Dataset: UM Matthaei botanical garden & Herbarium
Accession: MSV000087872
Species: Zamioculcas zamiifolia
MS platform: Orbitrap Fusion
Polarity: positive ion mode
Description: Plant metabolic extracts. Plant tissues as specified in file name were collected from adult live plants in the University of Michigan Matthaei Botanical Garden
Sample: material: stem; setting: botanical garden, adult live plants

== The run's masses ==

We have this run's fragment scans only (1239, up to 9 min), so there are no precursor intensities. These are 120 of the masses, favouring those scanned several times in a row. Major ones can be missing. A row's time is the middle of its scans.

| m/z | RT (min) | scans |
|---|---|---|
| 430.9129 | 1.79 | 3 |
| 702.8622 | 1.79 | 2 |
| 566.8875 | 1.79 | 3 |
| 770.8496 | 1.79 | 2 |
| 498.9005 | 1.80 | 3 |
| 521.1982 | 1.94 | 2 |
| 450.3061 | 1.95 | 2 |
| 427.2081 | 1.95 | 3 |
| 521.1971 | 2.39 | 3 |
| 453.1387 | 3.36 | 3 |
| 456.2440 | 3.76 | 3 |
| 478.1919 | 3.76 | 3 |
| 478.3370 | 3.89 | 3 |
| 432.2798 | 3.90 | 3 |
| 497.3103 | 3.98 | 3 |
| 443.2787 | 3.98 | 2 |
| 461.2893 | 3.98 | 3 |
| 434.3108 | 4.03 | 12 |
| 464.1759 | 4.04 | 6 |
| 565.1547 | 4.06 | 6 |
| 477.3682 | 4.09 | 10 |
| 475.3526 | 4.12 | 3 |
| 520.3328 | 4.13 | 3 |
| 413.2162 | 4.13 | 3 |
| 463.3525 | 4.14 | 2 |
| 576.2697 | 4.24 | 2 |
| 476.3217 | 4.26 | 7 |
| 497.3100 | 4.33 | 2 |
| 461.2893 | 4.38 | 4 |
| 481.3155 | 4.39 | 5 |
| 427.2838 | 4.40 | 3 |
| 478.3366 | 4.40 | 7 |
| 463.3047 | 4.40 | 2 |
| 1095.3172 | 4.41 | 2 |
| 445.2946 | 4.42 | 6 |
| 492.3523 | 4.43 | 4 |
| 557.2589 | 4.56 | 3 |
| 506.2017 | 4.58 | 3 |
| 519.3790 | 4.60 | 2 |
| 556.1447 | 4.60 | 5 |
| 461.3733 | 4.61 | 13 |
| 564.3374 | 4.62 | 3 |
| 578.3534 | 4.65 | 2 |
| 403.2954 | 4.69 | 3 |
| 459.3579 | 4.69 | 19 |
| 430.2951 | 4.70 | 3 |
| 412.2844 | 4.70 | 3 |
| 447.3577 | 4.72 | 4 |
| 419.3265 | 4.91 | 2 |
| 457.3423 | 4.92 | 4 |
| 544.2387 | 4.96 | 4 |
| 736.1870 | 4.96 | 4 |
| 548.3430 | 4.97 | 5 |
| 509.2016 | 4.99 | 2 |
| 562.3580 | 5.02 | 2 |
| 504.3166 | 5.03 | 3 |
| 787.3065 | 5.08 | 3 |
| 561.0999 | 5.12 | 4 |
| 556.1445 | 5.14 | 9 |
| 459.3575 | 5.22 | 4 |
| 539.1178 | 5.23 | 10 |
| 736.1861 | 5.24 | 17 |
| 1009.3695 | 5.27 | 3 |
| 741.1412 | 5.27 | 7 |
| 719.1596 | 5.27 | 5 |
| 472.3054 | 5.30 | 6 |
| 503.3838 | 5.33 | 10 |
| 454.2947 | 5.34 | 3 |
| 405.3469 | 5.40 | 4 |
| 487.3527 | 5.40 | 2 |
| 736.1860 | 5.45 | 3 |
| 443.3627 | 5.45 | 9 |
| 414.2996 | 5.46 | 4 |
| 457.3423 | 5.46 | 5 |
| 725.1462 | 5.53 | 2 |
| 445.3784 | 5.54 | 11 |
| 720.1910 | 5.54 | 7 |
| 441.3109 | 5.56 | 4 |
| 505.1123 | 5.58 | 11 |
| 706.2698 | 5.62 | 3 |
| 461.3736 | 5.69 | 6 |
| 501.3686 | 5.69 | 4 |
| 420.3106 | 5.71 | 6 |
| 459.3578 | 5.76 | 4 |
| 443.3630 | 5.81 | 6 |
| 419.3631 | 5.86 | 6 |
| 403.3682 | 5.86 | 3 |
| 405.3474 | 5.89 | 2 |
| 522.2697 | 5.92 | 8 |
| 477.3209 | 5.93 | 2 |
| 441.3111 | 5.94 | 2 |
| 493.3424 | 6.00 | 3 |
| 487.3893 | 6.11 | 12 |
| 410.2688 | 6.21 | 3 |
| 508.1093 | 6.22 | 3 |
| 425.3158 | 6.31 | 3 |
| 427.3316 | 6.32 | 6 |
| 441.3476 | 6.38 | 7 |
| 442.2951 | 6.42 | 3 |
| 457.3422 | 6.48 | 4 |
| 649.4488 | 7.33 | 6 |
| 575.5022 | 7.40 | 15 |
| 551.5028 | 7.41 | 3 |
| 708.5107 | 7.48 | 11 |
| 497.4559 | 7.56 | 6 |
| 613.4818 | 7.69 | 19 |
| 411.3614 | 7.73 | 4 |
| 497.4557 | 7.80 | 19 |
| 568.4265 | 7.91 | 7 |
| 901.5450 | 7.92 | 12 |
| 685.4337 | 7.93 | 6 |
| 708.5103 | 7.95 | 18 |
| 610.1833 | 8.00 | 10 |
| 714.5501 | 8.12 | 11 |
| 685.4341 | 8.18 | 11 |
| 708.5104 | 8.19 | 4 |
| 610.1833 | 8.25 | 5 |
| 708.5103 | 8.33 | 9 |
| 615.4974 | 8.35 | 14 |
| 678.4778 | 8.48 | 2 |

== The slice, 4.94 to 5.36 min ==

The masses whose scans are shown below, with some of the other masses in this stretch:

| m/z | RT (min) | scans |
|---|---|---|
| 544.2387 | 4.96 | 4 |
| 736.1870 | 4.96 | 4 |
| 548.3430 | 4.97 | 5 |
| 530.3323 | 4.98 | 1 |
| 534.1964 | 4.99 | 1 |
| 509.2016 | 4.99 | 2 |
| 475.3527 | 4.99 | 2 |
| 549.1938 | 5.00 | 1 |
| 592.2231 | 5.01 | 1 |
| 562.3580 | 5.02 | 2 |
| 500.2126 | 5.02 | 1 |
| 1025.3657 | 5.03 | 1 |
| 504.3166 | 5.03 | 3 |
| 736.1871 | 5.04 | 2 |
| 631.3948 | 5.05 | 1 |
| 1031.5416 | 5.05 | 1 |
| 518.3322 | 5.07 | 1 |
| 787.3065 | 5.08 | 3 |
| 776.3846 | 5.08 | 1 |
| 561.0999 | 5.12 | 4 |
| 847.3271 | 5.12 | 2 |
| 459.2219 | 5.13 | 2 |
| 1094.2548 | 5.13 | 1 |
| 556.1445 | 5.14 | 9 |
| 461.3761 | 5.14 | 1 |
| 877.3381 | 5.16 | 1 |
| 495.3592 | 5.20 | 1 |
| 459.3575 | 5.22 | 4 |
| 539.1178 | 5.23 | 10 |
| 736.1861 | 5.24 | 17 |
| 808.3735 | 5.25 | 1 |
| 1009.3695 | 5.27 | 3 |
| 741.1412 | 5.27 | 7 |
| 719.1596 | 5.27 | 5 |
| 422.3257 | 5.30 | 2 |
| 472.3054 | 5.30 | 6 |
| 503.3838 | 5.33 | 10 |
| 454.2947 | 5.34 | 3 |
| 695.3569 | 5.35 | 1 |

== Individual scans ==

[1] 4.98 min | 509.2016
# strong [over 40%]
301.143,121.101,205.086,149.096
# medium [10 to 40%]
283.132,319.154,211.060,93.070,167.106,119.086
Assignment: Ion formula C25H33O11+; adduct and structure open. (p = 0.98)

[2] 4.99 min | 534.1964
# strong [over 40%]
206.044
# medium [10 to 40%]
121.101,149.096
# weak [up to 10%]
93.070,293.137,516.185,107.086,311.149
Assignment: Fragment formulas: 206.044 C10H8NO4+, 121.101 C9H13+. Tentative composition C26H32NO11+. (p = 0.89) Likely class: Saccharolipids.

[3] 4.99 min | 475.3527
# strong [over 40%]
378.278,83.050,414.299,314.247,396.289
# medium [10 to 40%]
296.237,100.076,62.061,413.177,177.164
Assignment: Ion formula C28H47N2O4+; adduct and structure open. (p = 0.90) Likely class: Steroids and steroid derivatives.

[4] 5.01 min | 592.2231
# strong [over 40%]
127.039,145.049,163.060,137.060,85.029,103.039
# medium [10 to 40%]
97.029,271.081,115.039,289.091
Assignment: Fragments: 145.049 C6H9O4+, 127.039 C6H7O3+. C25H38NO15+; most likely C25H34O15 as [M+NH4]+. No structure assigned. (p = 0.79)

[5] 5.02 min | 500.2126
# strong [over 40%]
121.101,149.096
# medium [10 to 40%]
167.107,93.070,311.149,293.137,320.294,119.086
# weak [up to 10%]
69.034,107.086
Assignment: C23H34NO11+; most likely C23H30O11 as [M+NH4]+. No structure assigned. (p = 0.98) Likely class: Saccharolipids.

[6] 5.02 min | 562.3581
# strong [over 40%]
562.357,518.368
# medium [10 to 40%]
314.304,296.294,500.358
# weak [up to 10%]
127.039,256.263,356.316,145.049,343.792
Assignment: Mass differences fit CO2 to 518.368. Fragments with one fitting formula: 145.049 C6H9O4+, 127.039 C6H7O3+. Formula: undetermined. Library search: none.

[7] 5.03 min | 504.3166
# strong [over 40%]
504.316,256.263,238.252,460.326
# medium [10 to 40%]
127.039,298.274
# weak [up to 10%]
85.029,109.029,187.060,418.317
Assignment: Mass differences fit CO2 to 460.326. Tentative composition C25H46NO9+. This scan alone may not settle the call. (p = 0.75)

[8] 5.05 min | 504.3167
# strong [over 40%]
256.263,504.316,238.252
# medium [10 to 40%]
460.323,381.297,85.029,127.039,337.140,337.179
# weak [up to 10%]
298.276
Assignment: Tentative composition C25H46NO9+. This scan alone may not settle the call. (p = 0.73)

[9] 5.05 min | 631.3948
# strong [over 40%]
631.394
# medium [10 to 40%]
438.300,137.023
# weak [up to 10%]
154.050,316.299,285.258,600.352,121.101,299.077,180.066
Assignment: Mass differences fit CH5N to 600.352. Tentative composition C35H55N2O8+. (p = 0.51)

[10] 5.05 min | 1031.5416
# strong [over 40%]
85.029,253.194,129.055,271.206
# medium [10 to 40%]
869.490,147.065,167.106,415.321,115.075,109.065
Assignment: Ion formula C51H83O21+; adduct and structure open. (p = 1.00). Likely class: Steroids and steroid derivatives.
Chance of each structure:
Protodioscin, CC(CCC1(O)OC2CC3C4CC=C5CC(OC6OC(CO)C(OC7OC(C)C(O)C(O)C7O)C(O)C6OC6OC(C)C(O)C(O)C6O)CCC5(C)C4CCC3(C)C2C1C)COC1OC(CO)C(O)C(O)C1O as [M+H-H2O]+ 29%
Pseudoprotodioscin, CC1=C(CCC(C)COC2OC(CO)C(O)C(O)C2O)OC2CC3C4CC=C5CC(OC6OC(CO)C(OC7OC(C)C(O)C(O)C7O)C(O)C6OC6OC(C)C(O)C(O)C6O)CCC5(C)C4CCC3(C)C12 as [M+H]+ 6%
CC(CCC1(O)OC2CC3C4CC=C5CC(OC6OC(CO)C(O)C(OC7OC(C)C(O)C(O)C7O)C6OC6OC(C)C(O)C(O)C6O)CCC5(C)C4CCC3(C)C2C1C)COC1OC(CO)C(O)C(O)C1O as [M+H-H2O]+ 4%
not listed 61%

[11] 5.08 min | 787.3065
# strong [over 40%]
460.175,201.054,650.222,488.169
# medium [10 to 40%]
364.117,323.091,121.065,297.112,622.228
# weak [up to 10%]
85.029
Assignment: Fragments: 460.175 C27H26NO6+, 201.054 C12H9O3+. C42H47N2O13+; most likely C42H46N2O13 as [M+H]+. No structure assigned. (p = 0.96) Likely class: Lignan glycosides.

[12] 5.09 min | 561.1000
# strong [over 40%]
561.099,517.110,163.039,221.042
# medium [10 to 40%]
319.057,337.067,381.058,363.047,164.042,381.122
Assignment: Mass differences fit CO2 to 517.110. Assigned product ions: 517.110 C26H22NaO10+, 319.057 C17H12NaO5+, 221.042 C9H10NaO5+, 163.039 C9H7O3+. [M+Na]+ of C27H22O12; probably Lithospermic acid, O=C(C=Cc1ccc(O)c2c1C(C(=O)O)C(c1ccc(O)c(O)c1)O2)OC(Cc1ccc(O)c(O)c1)C(=O)O or a near isomer. (p = 0.86).
Chance of each structure for C27H22O12 [M+Na]+:
Lithospermic acid, O=C(C=Cc1ccc(O)c2c1C(C(=O)O)C(c1ccc(O)c(O)c1)O2)OC(Cc1ccc(O)c(O)c1)C(=O)O 10%
O=C(O)C=Cc1ccc(O)c2c1C(C(=O)OC(Cc1ccc(O)c(O)c1)C(=O)O)C(c1ccc(O)c(O)c1)O2 4%
not listed 86%

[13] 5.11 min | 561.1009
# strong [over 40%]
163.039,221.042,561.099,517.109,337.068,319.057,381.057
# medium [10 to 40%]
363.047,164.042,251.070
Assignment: Assigned ions: 517.109 C26H22NaO10+, 381.057 C18H14NaO8+, 337.068 C17H14NaO6+, 319.057 C17H12NaO5+, 221.042 C9H10NaO5+, 163.039 C9H7O3+. [M+Na]+ of C27H22O12; probably Lithospermic acid, O=C(C=Cc1ccc(O)c2c1C(C(=O)O)C(c1ccc(O)c(O)c1)O2)OC(Cc1ccc(O)c(O)c1)C(=O)O or a near isomer. (p = 0.86).
Chance of each structure for C27H22O12 [M+Na]+:
Lithospermic acid, O=C(C=Cc1ccc(O)c2c1C(C(=O)O)C(c1ccc(O)c(O)c1)O2)OC(Cc1ccc(O)c(O)c1)C(=O)O 10%
O=C(O)C=Cc1ccc(O)c2c1C(C(=O)OC(Cc1ccc(O)c(O)c1)C(=O)O)C(c1ccc(O)c(O)c1)O2 4%
not listed 86%

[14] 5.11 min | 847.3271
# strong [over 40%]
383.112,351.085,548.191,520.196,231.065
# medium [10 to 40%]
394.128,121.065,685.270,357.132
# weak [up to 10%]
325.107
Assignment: C44H51N2O15+; most likely C44H50N2O15 as [M+H]+. No structure assigned. (p = 0.97) Likely class: Lignan glycosides.

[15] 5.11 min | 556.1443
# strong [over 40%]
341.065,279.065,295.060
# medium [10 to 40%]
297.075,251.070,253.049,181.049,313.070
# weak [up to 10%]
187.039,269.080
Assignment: Elutes with scan 12, and together they fit one molecule, C27H22O12, as [M+Na]+ there and [M+NH4]+ here. Level 2: Lithospermic acid | C27H22O12 | [M+NH4]+ | O=C(C=Cc1ccc(O)c2c1C(C(=O)O)C(c1ccc(O)c(O)c1)O2)OC(Cc1ccc(O)c(O)c1)C(=O)O. Compound class: Phenylpropanoids and polyketides / 2-arylbenzofuran flavonoids.

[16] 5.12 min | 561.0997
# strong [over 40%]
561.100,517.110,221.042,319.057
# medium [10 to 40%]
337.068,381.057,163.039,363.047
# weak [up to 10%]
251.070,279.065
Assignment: Mass differences fit CO2 to 517.110. [M+Na]+ of C27H22O12; probably Lithospermic acid, O=C(C=Cc1ccc(O)c2c1C(C(=O)O)C(c1ccc(O)c(O)c1)O2)OC(Cc1ccc(O)c(O)c1)C(=O)O or a near isomer. (p = 0.86).
Chance of each structure for C27H22O12 [M+Na]+:
Lithospermic acid, O=C(C=Cc1ccc(O)c2c1C(C(=O)O)C(c1ccc(O)c(O)c1)O2)OC(Cc1ccc(O)c(O)c1)C(=O)O 10%
O=C(O)C=Cc1ccc(O)c2c1C(C(=O)OC(Cc1ccc(O)c(O)c1)C(=O)O)C(c1ccc(O)c(O)c1)O2 4%
not listed 86%

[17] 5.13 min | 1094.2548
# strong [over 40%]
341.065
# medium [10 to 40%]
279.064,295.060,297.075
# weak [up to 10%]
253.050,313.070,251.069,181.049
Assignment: Assigned ions: 341.065 C18H13O7+, 295.060 C17H11O5+, 279.064 C17H11O4+. C54H48NO24+; most likely C54H44O24 as [M+NH4]+. No structure assigned. (p = 0.79). Likely class: 2-arylbenzofuran flavonoids.
Chance of each structure for C54H44O24 [M+NH4]+:
O=C(C=Cc1cc(O)c2c(c1)C(C(=O)OC(Cc1ccc(O)c3c1C(C(=O)OC(Cc1ccc(O)c(O)c1)C(=O)O)C(c1ccc(O)c(O)c1)O3)C(=O)O)C(c1ccc(O)c(O)c1)O2)OC(Cc1ccc(O)c(O)c1)C(=O)O 17%
O=C(C=Cc1ccc(O)c2c1C(C(=O)OC(Cc1ccc(O)c(O)c1)C(=O)O)C(c1ccc(O)c(O)c1)O2)OC(Cc1ccc(O)c2c1C(C(=O)OC(Cc1ccc(O)c(O)c1)C(=O)O)C(c1ccc(O)c(O)c1)O2)C(=O)O 15%
O=C(C=Cc1ccc(O)c2c1C(C(=O)OC(Cc1ccc(O)c3c1C(C(=O)OC(Cc1ccc(O)c(O)c1)C(=O)O)C(c1ccc(O)c(O)c1)O3)C(=O)O)C(c1ccc(O)c(O)c1)O2)OC(Cc1ccc(O)c(O)c1)C(=O)O (in silico) 6%
O=C(C=Cc1ccc(O)c(O)c1)OC(Cc1ccc(O)c2c1C(C(=O)OC(Cc1ccc(O)c3c1C(C(=O)OC(Cc1ccc(O)c(O)c1)C(=O)O)C(c1ccc(O)c(O)c1)O3)C(=O)O)C(c1ccc(O)c(O)c1)O2)C(=O)O 3%
not listed 59%

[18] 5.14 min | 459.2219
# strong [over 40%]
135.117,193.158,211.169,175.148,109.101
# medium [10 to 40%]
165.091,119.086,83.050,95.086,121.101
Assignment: Mass differences fit C12H20O10 to 135.117. [M+H]+ of C22H34O10; a weak lead is CC1=CC(=O)CC(C)(C)C1CCC(C)OC1OC(COC(=O)CC(=O)O)C(O)C(O)C1O or something close to it. (p = 0.68) Likely class: Fatty Acyls.

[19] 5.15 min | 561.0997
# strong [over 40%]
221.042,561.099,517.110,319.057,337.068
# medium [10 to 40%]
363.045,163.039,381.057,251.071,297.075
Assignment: Mass differences fit CO2 to 517.110. [M+Na]+ of C27H22O12; probably Lithospermic acid, O=C(C=Cc1ccc(O)c2c1C(C(=O)O)C(c1ccc(O)c(O)c1)O2)OC(Cc1ccc(O)c(O)c1)C(=O)O or a near isomer. (p = 0.85).
Chance of each structure for C27H22O12 [M+Na]+:
Lithospermic acid, O=C(C=Cc1ccc(O)c2c1C(C(=O)O)C(c1ccc(O)c(O)c1)O2)OC(Cc1ccc(O)c(O)c1)C(=O)O 10%
O=C(O)C=Cc1ccc(O)c2c1C(C(=O)OC(Cc1ccc(O)c(O)c1)C(=O)O)C(c1ccc(O)c(O)c1)O2 4%
not listed 86%

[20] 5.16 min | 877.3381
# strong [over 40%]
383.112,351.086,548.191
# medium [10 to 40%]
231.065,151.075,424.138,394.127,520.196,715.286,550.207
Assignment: Mass differences fit C6H10O5 to 715.286. Fragments with one fitting formula: 151.075 C9H11O2+. Formula: undetermined. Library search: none.

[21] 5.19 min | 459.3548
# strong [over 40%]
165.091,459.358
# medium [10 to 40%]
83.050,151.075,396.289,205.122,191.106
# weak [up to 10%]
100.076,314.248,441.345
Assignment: Fragments with one fitting formula: 151.075 C9H11O2+, 100.076 C5H10NO+, 83.050 C5H7O+. Formula: undetermined. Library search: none.

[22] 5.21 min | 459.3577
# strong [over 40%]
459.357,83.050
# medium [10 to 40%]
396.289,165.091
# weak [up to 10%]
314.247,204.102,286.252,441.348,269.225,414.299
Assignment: C28H47N2O3+; most likely C28H46N2O3 as [M+H]+. No structure assigned. (p = 0.94) Likely class: Steroids and steroid derivatives.

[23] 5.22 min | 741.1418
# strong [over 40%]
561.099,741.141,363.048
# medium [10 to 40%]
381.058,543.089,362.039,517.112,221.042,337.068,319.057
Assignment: Assigned product ions: 561.099 C27H22NaO12+, 381.058 C18H14NaO8+, 363.048 C18H12NaO7+. [M+Na]+ of C36H30O16; probably Salvianolic acid B, O=C(C=Cc1ccc(O)c2c1C(C(=O)OC(Cc1ccc(O)c(O)c1)C(=O)O)C(c1ccc(O)c(O)c1)O2)OC(Cc1ccc(O)c(O)c1)C(=O)O or a near isomer. (p = 0.74). Likely class: 2-arylbenzofuran flavonoids.
Chance of each structure for C36H30O16 [M+Na]+:
Salvianolic acid B, O=C(C=Cc1ccc(O)c2c1C(C(=O)OC(Cc1ccc(O)c(O)c1)C(=O)O)C(c1ccc(O)c(O)c1)O2)OC(Cc1ccc(O)c(O)c1)C(=O)O 39%
O=C(C=Cc1cc(O)c2c(c1)C(C(=O)OC(Cc1ccc(O)c(O)c1)C(=O)O)C(c1ccc(O)c(O)c1)O2)OC(Cc1ccc(O)c(O)c1)C(=O)O 9%
Rabdosiin, O=C(OC(Cc1ccc(O)c(O)c1)C(=O)O)C1=Cc2cc(O)c(O)cc2C(c2ccc(O)c(O)c2)C1C(=O)OC(Cc1ccc(O)c(O)c1)C(=O)O 5%
Salvianolic acid E, O=C(C=Cc1ccc(O)c(O)c1C(=Cc1ccc(O)c(O)c1)C(=O)OC(Cc1ccc(O)c(O)c1)C(=O)O)OC(Cc1ccc(O)c(O)c1)C(=O)O 5%
not listed 42%

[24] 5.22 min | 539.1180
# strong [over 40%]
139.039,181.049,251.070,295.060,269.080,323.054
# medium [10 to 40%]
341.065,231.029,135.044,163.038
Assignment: Peaks explained: 251.070 C16H11O3+, 181.049 C9H9O4+, 139.039 C7H7O3+. [M+H]+ of C27H22O12; probably Lithospermic acid, O=C(C=Cc1ccc(O)c2c1C(C(=O)O)C(c1ccc(O)c(O)c1)O2)OC(Cc1ccc(O)c(O)c1)C(=O)O or a near isomer. (p = 0.89).
Chance of each structure for C27H22O12 [M+H]+:
Lithospermic acid, O=C(C=Cc1ccc(O)c2c1C(C(=O)O)C(c1ccc(O)c(O)c1)O2)OC(Cc1ccc(O)c(O)c1)C(=O)O 18%
O=C(O)C=Cc1ccc(O)c2c1C(C(=O)OC(Cc1ccc(O)c(O)c1)C(=O)O)C(c1ccc(O)c(O)c1)O2 11%
O=C(O)C=Cc1ccc(O)c(O)c1C(=Cc1ccc(O)c(O)c1)C(=O)OC(Cc1ccc(O)c(O)c1)C(=O)O 3%
not listed 68%

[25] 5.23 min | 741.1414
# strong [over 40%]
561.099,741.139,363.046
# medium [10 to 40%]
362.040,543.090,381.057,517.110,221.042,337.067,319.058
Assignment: Fragments: 561.099 C27H22NaO12+, 543.090 C27H20NaO11+. [M+Na]+ of C36H30O16; probably Salvianolic acid B, O=C(C=Cc1ccc(O)c2c1C(C(=O)OC(Cc1ccc(O)c(O)c1)C(=O)O)C(c1ccc(O)c(O)c1)O2)OC(Cc1ccc(O)c(O)c1)C(=O)O or a near isomer. (p = 0.75). Likely class: 2-arylbenzofuran flavonoids.
Chance of each structure for C36H30O16 [M+Na]+:
Salvianolic acid B, O=C(C=Cc1ccc(O)c2c1C(C(=O)OC(Cc1ccc(O)c(O)c1)C(=O)O)C(c1ccc(O)c(O)c1)O2)OC(Cc1ccc(O)c(O)c1)C(=O)O 39%
O=C(C=Cc1cc(O)c2c(c1)C(C(=O)OC(Cc1ccc(O)c(O)c1)C(=O)O)C(c1ccc(O)c(O)c1)O2)OC(Cc1ccc(O)c(O)c1)C(=O)O 9%
Rabdosiin, O=C(OC(Cc1ccc(O)c(O)c1)C(=O)O)C1=Cc2cc(O)c(O)cc2C(c2ccc(O)c(O)c2)C1C(=O)OC(Cc1ccc(O)c(O)c1)C(=O)O 5%
Salvianolic acid E, O=C(C=Cc1ccc(O)c(O)c1C(=Cc1ccc(O)c(O)c1)C(=O)OC(Cc1ccc(O)c(O)c1)C(=O)O)OC(Cc1ccc(O)c(O)c1)C(=O)O 5%
not listed 42%

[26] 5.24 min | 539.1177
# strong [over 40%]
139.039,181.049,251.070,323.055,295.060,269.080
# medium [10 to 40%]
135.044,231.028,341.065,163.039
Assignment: [M+H]+ of C27H22O12; probably O=C(O)C=Cc1ccc(O)c2c1C(C(=O)OC(Cc1ccc(O)c(O)c1)C(=O)O)C(c1ccc(O)c(O)c1)O2 or a near isomer. (p = 0.76).
Chance of each structure for C27H22O12 [M+H]+:
O=C(O)C=Cc1ccc(O)c2c1C(C(=O)OC(Cc1ccc(O)c(O)c1)C(=O)O)C(c1ccc(O)c(O)c1)O2 14%
Lithospermic acid, O=C(C=Cc1ccc(O)c2c1C(C(=O)O)C(c1ccc(O)c(O)c1)O2)OC(Cc1ccc(O)c(O)c1)C(=O)O 7%
O=C(OC(Cc1ccc(O)c(O)c1)C(=O)O)C1=Cc2cc(O)c(O)cc2C(c2ccc(O)c(O)c2)C1C(=O)O 5%
not listed 74%

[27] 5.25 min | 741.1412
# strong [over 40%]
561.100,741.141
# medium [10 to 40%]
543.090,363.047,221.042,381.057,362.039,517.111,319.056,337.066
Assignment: [M+Na]+ of C36H30O16; probably Salvianolic acid B, O=C(C=Cc1ccc(O)c2c1C(C(=O)OC(Cc1ccc(O)c(O)c1)C(=O)O)C(c1ccc(O)c(O)c1)O2)OC(Cc1ccc(O)c(O)c1)C(=O)O or a near isomer. (p = 0.76). Likely class: 2-arylbenzofuran flavonoids.
Chance of each structure for C36H30O16 [M+Na]+:
Salvianolic acid B, O=C(C=Cc1ccc(O)c2c1C(C(=O)OC(Cc1ccc(O)c(O)c1)C(=O)O)C(c1ccc(O)c(O)c1)O2)OC(Cc1ccc(O)c(O)c1)C(=O)O 40%
O=C(C=Cc1cc(O)c2c(c1)C(C(=O)OC(Cc1ccc(O)c(O)c1)C(=O)O)C(c1ccc(O)c(O)c1)O2)OC(Cc1ccc(O)c(O)c1)C(=O)O 9%
Rabdosiin, O=C(OC(Cc1ccc(O)c(O)c1)C(=O)O)C1=Cc2cc(O)c(O)cc2C(c2ccc(O)c(O)c2)C1C(=O)OC(Cc1ccc(O)c(O)c1)C(=O)O 5%
Salvianolic acid E, O=C(C=Cc1ccc(O)c(O)c1C(=Cc1ccc(O)c(O)c1)C(=O)OC(Cc1ccc(O)c(O)c1)C(=O)O)OC(Cc1ccc(O)c(O)c1)C(=O)O 5%
not listed 41%

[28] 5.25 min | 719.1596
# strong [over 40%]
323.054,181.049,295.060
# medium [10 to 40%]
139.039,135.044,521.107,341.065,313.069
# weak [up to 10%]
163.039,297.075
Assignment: Comes out with scan 23, and the two masses fit one molecule, C36H30O16, as [M+Na]+ there and [M+H]+ here. [M+H]+, C36H30O16, c1(CC(OC(=O)C2c3c(C=CC(=O)OC(Cc4ccc(O)c(O)c4)C(=O)O)ccc(O)c3OC2c2ccc(O)c(O)c2)C(=O)O)ccc(O)c(O)c1, Salvianolic acid B [level 2] Isomers are not excluded. (Phenylpropanoids and polyketides / 2-arylbenzofuran flavonoids)

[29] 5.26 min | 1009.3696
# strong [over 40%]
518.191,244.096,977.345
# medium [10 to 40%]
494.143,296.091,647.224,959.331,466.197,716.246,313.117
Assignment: Mass differences fit CH4O to 977.345. Formula: undetermined. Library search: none.

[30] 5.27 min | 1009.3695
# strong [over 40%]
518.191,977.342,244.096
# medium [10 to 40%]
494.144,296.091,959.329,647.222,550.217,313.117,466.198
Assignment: Mass differences fit CH4O to 977.342. Formula: undetermined. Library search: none.

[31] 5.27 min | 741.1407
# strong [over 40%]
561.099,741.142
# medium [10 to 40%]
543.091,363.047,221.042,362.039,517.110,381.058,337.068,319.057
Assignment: [M+Na]+ of C36H30O16; probably Salvianolic acid B, O=C(C=Cc1ccc(O)c2c1C(C(=O)OC(Cc1ccc(O)c(O)c1)C(=O)O)C(c1ccc(O)c(O)c1)O2)OC(Cc1ccc(O)c(O)c1)C(=O)O or a near isomer. (p = 0.76). Likely class: 2-arylbenzofuran flavonoids.
Chance of each structure for C36H30O16 [M+Na]+:
Salvianolic acid B, O=C(C=Cc1ccc(O)c2c1C(C(=O)OC(Cc1ccc(O)c(O)c1)C(=O)O)C(c1ccc(O)c(O)c1)O2)OC(Cc1ccc(O)c(O)c1)C(=O)O 40%
O=C(C=Cc1cc(O)c2c(c1)C(C(=O)OC(Cc1ccc(O)c(O)c1)C(=O)O)C(c1ccc(O)c(O)c1)O2)OC(Cc1ccc(O)c(O)c1)C(=O)O 9%
Rabdosiin, O=C(OC(Cc1ccc(O)c(O)c1)C(=O)O)C1=Cc2cc(O)c(O)cc2C(c2ccc(O)c(O)c2)C1C(=O)OC(Cc1ccc(O)c(O)c1)C(=O)O 5%
Salvianolic acid E, O=C(C=Cc1ccc(O)c(O)c1C(=Cc1ccc(O)c(O)c1)C(=O)OC(Cc1ccc(O)c(O)c1)C(=O)O)OC(Cc1ccc(O)c(O)c1)C(=O)O 5%
not listed 41%

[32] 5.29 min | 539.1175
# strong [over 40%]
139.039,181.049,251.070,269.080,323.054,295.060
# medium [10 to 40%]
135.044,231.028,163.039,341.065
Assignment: [M+H]+ of C27H22O12; probably O=C(O)C=Cc1ccc(O)c2c1C(C(=O)OC(Cc1ccc(O)c(O)c1)C(=O)O)C(c1ccc(O)c(O)c1)O2 or a near isomer. (p = 0.76).
Chance of each structure for C27H22O12 [M+H]+:
O=C(O)C=Cc1ccc(O)c2c1C(C(=O)OC(Cc1ccc(O)c(O)c1)C(=O)O)C(c1ccc(O)c(O)c1)O2 14%
Lithospermic acid, O=C(C=Cc1ccc(O)c2c1C(C(=O)O)C(c1ccc(O)c(O)c1)O2)OC(Cc1ccc(O)c(O)c1)C(=O)O 7%
O=C(OC(Cc1ccc(O)c(O)c1)C(=O)O)C1=Cc2cc(O)c(O)cc2C(c2ccc(O)c(O)c2)C1C(=O)O 5%
not listed 74%

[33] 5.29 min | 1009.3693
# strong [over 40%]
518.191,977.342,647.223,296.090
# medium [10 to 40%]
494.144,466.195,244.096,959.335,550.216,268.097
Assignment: Mass differences fit CH4O to 977.342. Formula: undetermined. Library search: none.

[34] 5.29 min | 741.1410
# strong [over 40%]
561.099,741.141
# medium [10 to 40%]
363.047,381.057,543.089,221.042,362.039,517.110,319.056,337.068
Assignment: [M+Na]+ of C36H30O16; probably Salvianolic acid B, O=C(C=Cc1ccc(O)c2c1C(C(=O)OC(Cc1ccc(O)c(O)c1)C(=O)O)C(c1ccc(O)c(O)c1)O2)OC(Cc1ccc(O)c(O)c1)C(=O)O or a near isomer. (p = 0.75). Likely class: 2-arylbenzofuran flavonoids.
Chance of each structure for C36H30O16 [M+Na]+:
Salvianolic acid B, O=C(C=Cc1ccc(O)c2c1C(C(=O)OC(Cc1ccc(O)c(O)c1)C(=O)O)C(c1ccc(O)c(O)c1)O2)OC(Cc1ccc(O)c(O)c1)C(=O)O 39%
O=C(C=Cc1cc(O)c2c(c1)C(C(=O)OC(Cc1ccc(O)c(O)c1)C(=O)O)C(c1ccc(O)c(O)c1)O2)OC(Cc1ccc(O)c(O)c1)C(=O)O 9%
Rabdosiin, O=C(OC(Cc1ccc(O)c(O)c1)C(=O)O)C1=Cc2cc(O)c(O)cc2C(c2ccc(O)c(O)c2)C1C(=O)OC(Cc1ccc(O)c(O)c1)C(=O)O 5%
Salvianolic acid E, O=C(C=Cc1ccc(O)c(O)c1C(=Cc1ccc(O)c(O)c1)C(=O)OC(Cc1ccc(O)c(O)c1)C(=O)O)OC(Cc1ccc(O)c(O)c1)C(=O)O 5%
not listed 42%

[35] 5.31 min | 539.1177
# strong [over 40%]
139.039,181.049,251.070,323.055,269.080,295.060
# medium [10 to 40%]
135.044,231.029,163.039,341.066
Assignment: [M+H]+ of C27H22O12; probably O=C(O)C=Cc1ccc(O)c2c1C(C(=O)OC(Cc1ccc(O)c(O)c1)C(=O)O)C(c1ccc(O)c(O)c1)O2 or a near isomer. (p = 0.75).
Chance of each structure for C27H22O12 [M+H]+:
O=C(O)C=Cc1ccc(O)c2c1C(C(=O)OC(Cc1ccc(O)c(O)c1)C(=O)O)C(c1ccc(O)c(O)c1)O2 14%
Lithospermic acid, O=C(C=Cc1ccc(O)c2c1C(C(=O)O)C(c1ccc(O)c(O)c1)O2)OC(Cc1ccc(O)c(O)c1)C(=O)O 7%
O=C(OC(Cc1ccc(O)c(O)c1)C(=O)O)C1=Cc2cc(O)c(O)cc2C(c2ccc(O)c(O)c2)C1C(=O)O 5%
not listed 74%

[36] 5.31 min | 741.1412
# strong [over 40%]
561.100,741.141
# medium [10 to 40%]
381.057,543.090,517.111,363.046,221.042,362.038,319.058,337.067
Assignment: [M+Na]+ of C36H30O16; probably Salvianolic acid B, O=C(C=Cc1ccc(O)c2c1C(C(=O)OC(Cc1ccc(O)c(O)c1)C(=O)O)C(c1ccc(O)c(O)c1)O2)OC(Cc1ccc(O)c(O)c1)C(=O)O or a near isomer. (p = 0.75). Likely class: 2-arylbenzofuran flavonoids.
Chance of each structure for C36H30O16 [M+Na]+:
Salvianolic acid B, O=C(C=Cc1ccc(O)c2c1C(C(=O)OC(Cc1ccc(O)c(O)c1)C(=O)O)C(c1ccc(O)c(O)c1)O2)OC(Cc1ccc(O)c(O)c1)C(=O)O 40%
O=C(C=Cc1cc(O)c2c(c1)C(C(=O)OC(Cc1ccc(O)c(O)c1)C(=O)O)C(c1ccc(O)c(O)c1)O2)OC(Cc1ccc(O)c(O)c1)C(=O)O 9%
Rabdosiin, O=C(OC(Cc1ccc(O)c(O)c1)C(=O)O)C1=Cc2cc(O)c(O)cc2C(c2ccc(O)c(O)c2)C1C(=O)OC(Cc1ccc(O)c(O)c1)C(=O)O 5%
Salvianolic acid E, O=C(C=Cc1ccc(O)c(O)c1C(=Cc1ccc(O)c(O)c1)C(=O)OC(Cc1ccc(O)c(O)c1)C(=O)O)OC(Cc1ccc(O)c(O)c1)C(=O)O 5%
not listed 41%

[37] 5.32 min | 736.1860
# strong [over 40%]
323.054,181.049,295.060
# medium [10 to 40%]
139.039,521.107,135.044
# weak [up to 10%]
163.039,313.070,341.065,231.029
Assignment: Elutes with scan 23, and the two masses fit one molecule, C36H30O16, as [M+Na]+ there and [M+NH4]+ here. Level 2: Salvianolic acid B | C36H30O16 | [M+NH4]+ | O=C(C=Cc1ccc(O)c2c1C(C(=O)OC(Cc1ccc(O)c(O)c1)C(=O)O)C(c1ccc(O)c(O)c1)O2)OC(Cc1ccc(O)c(O)c1)C(=O)O. (Phenylpropanoids and polyketides > 2-arylbenzofuran flavonoids)

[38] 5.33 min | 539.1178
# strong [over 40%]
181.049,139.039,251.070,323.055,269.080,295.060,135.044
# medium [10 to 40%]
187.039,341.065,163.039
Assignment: [M+H]+ of C27H22O12; probably O=C(O)C=Cc1ccc(O)c2c1C(C(=O)OC(Cc1ccc(O)c(O)c1)C(=O)O)C(c1ccc(O)c(O)c1)O2 or a near isomer. (p = 0.76).
Chance of each structure for C27H22O12 [M+H]+:
O=C(O)C=Cc1ccc(O)c2c1C(C(=O)OC(Cc1ccc(O)c(O)c1)C(=O)O)C(c1ccc(O)c(O)c1)O2 14%
Lithospermic acid, O=C(C=Cc1ccc(O)c2c1C(C(=O)O)C(c1ccc(O)c(O)c1)O2)OC(Cc1ccc(O)c(O)c1)C(=O)O 7%
O=C(OC(Cc1ccc(O)c(O)c1)C(=O)O)C1=Cc2cc(O)c(O)cc2C(c2ccc(O)c(O)c2)C1C(=O)O 5%
not listed 74%

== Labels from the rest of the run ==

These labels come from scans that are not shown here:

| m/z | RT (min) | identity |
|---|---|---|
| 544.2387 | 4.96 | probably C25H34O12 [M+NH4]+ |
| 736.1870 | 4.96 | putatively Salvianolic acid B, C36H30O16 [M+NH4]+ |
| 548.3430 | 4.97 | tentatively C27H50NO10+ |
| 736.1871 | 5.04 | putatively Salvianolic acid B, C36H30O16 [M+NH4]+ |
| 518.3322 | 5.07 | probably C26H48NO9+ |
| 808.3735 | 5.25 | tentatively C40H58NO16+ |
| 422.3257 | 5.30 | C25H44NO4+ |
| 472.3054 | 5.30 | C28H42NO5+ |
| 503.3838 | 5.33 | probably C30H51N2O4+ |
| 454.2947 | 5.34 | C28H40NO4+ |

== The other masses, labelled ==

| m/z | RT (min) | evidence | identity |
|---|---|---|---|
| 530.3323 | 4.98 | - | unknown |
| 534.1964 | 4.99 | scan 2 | tentatively C26H32NO11+ |
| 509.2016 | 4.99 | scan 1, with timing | probably [M+H-H2O]+ of the molecule that gives 544.2387 (C25H34O12) |
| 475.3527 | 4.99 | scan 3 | C28H47N2O4+ |
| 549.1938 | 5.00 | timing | probably [M+Na]+ of the molecule that gives 544.2387 (C25H34O12) |
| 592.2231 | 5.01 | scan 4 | probably C25H34O15 [M+NH4]+ |
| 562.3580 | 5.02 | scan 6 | unknown |
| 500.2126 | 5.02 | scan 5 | probably C23H30O11 [M+NH4]+ |
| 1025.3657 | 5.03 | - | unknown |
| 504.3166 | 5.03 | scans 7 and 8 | tentatively C25H46NO9+ |
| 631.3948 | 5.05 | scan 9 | tentatively C35H55N2O8+ |
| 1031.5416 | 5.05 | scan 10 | C51H83O21+ |
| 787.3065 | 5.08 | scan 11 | probably C42H46N2O13 [M+H]+ |
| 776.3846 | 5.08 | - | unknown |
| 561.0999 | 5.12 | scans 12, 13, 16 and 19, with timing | probably [M+Na]+ of the molecule that gives 556.1445 (putatively Lithospermic acid) |
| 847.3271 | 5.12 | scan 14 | probably C44H50N2O15 [M+H]+ |
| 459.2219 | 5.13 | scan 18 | tentatively CC1=CC(=O)CC(C)(C)C1CCC(C)OC1OC(COC(=O)CC(=O)O)C(O)C(O)C1O or an isomer, C22H34O10 [M+H]+ |
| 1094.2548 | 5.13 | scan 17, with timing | probably [2M+NH4]+ of the molecule that gives 556.1445 (putatively Lithospermic acid) |
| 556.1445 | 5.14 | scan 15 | putatively Lithospermic acid, C27H22O12 [M+NH4]+ |
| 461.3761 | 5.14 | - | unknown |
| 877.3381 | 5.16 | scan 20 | unknown |
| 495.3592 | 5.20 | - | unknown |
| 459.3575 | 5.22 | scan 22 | probably C28H46N2O3 [M+H]+ |
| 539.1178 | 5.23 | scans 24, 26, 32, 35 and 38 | likely Lithospermic acid or an isomer, C27H22O12 [M+H]+ |
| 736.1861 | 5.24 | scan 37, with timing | probably [M+NH4]+ of the molecule that gives 719.1596 (putatively Salvianolic acid B) |
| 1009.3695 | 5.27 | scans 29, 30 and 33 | unknown |
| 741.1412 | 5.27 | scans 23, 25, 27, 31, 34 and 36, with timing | probably [M+Na]+ of the molecule that gives 719.1596 (putatively Salvianolic acid B) |
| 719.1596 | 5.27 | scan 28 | putatively Salvianolic acid B, C36H30O16 [M+H]+ |
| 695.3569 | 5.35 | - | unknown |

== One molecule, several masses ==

- At 4.96 min, 3 masses probably come from one molecule, C25H34O12: 544.2387 [M+NH4]+, 549.1938 [M+Na]+ and 509.2016 [M+H-H2O]+.
- At 5.14 min, 3 masses probably come from one molecule, putatively Lithospermic acid (C27H22O12): 556.1445 [M+NH4]+, 561.0999 [M+Na]+ and 1094.2548 [2M+NH4]+.
- At 5.27 min, 3 masses probably come from one molecule, putatively Salvianolic acid B (C36H30O16): 719.1596 [M+H]+, 741.1412 [M+Na]+ and 736.1861 [M+NH4]+.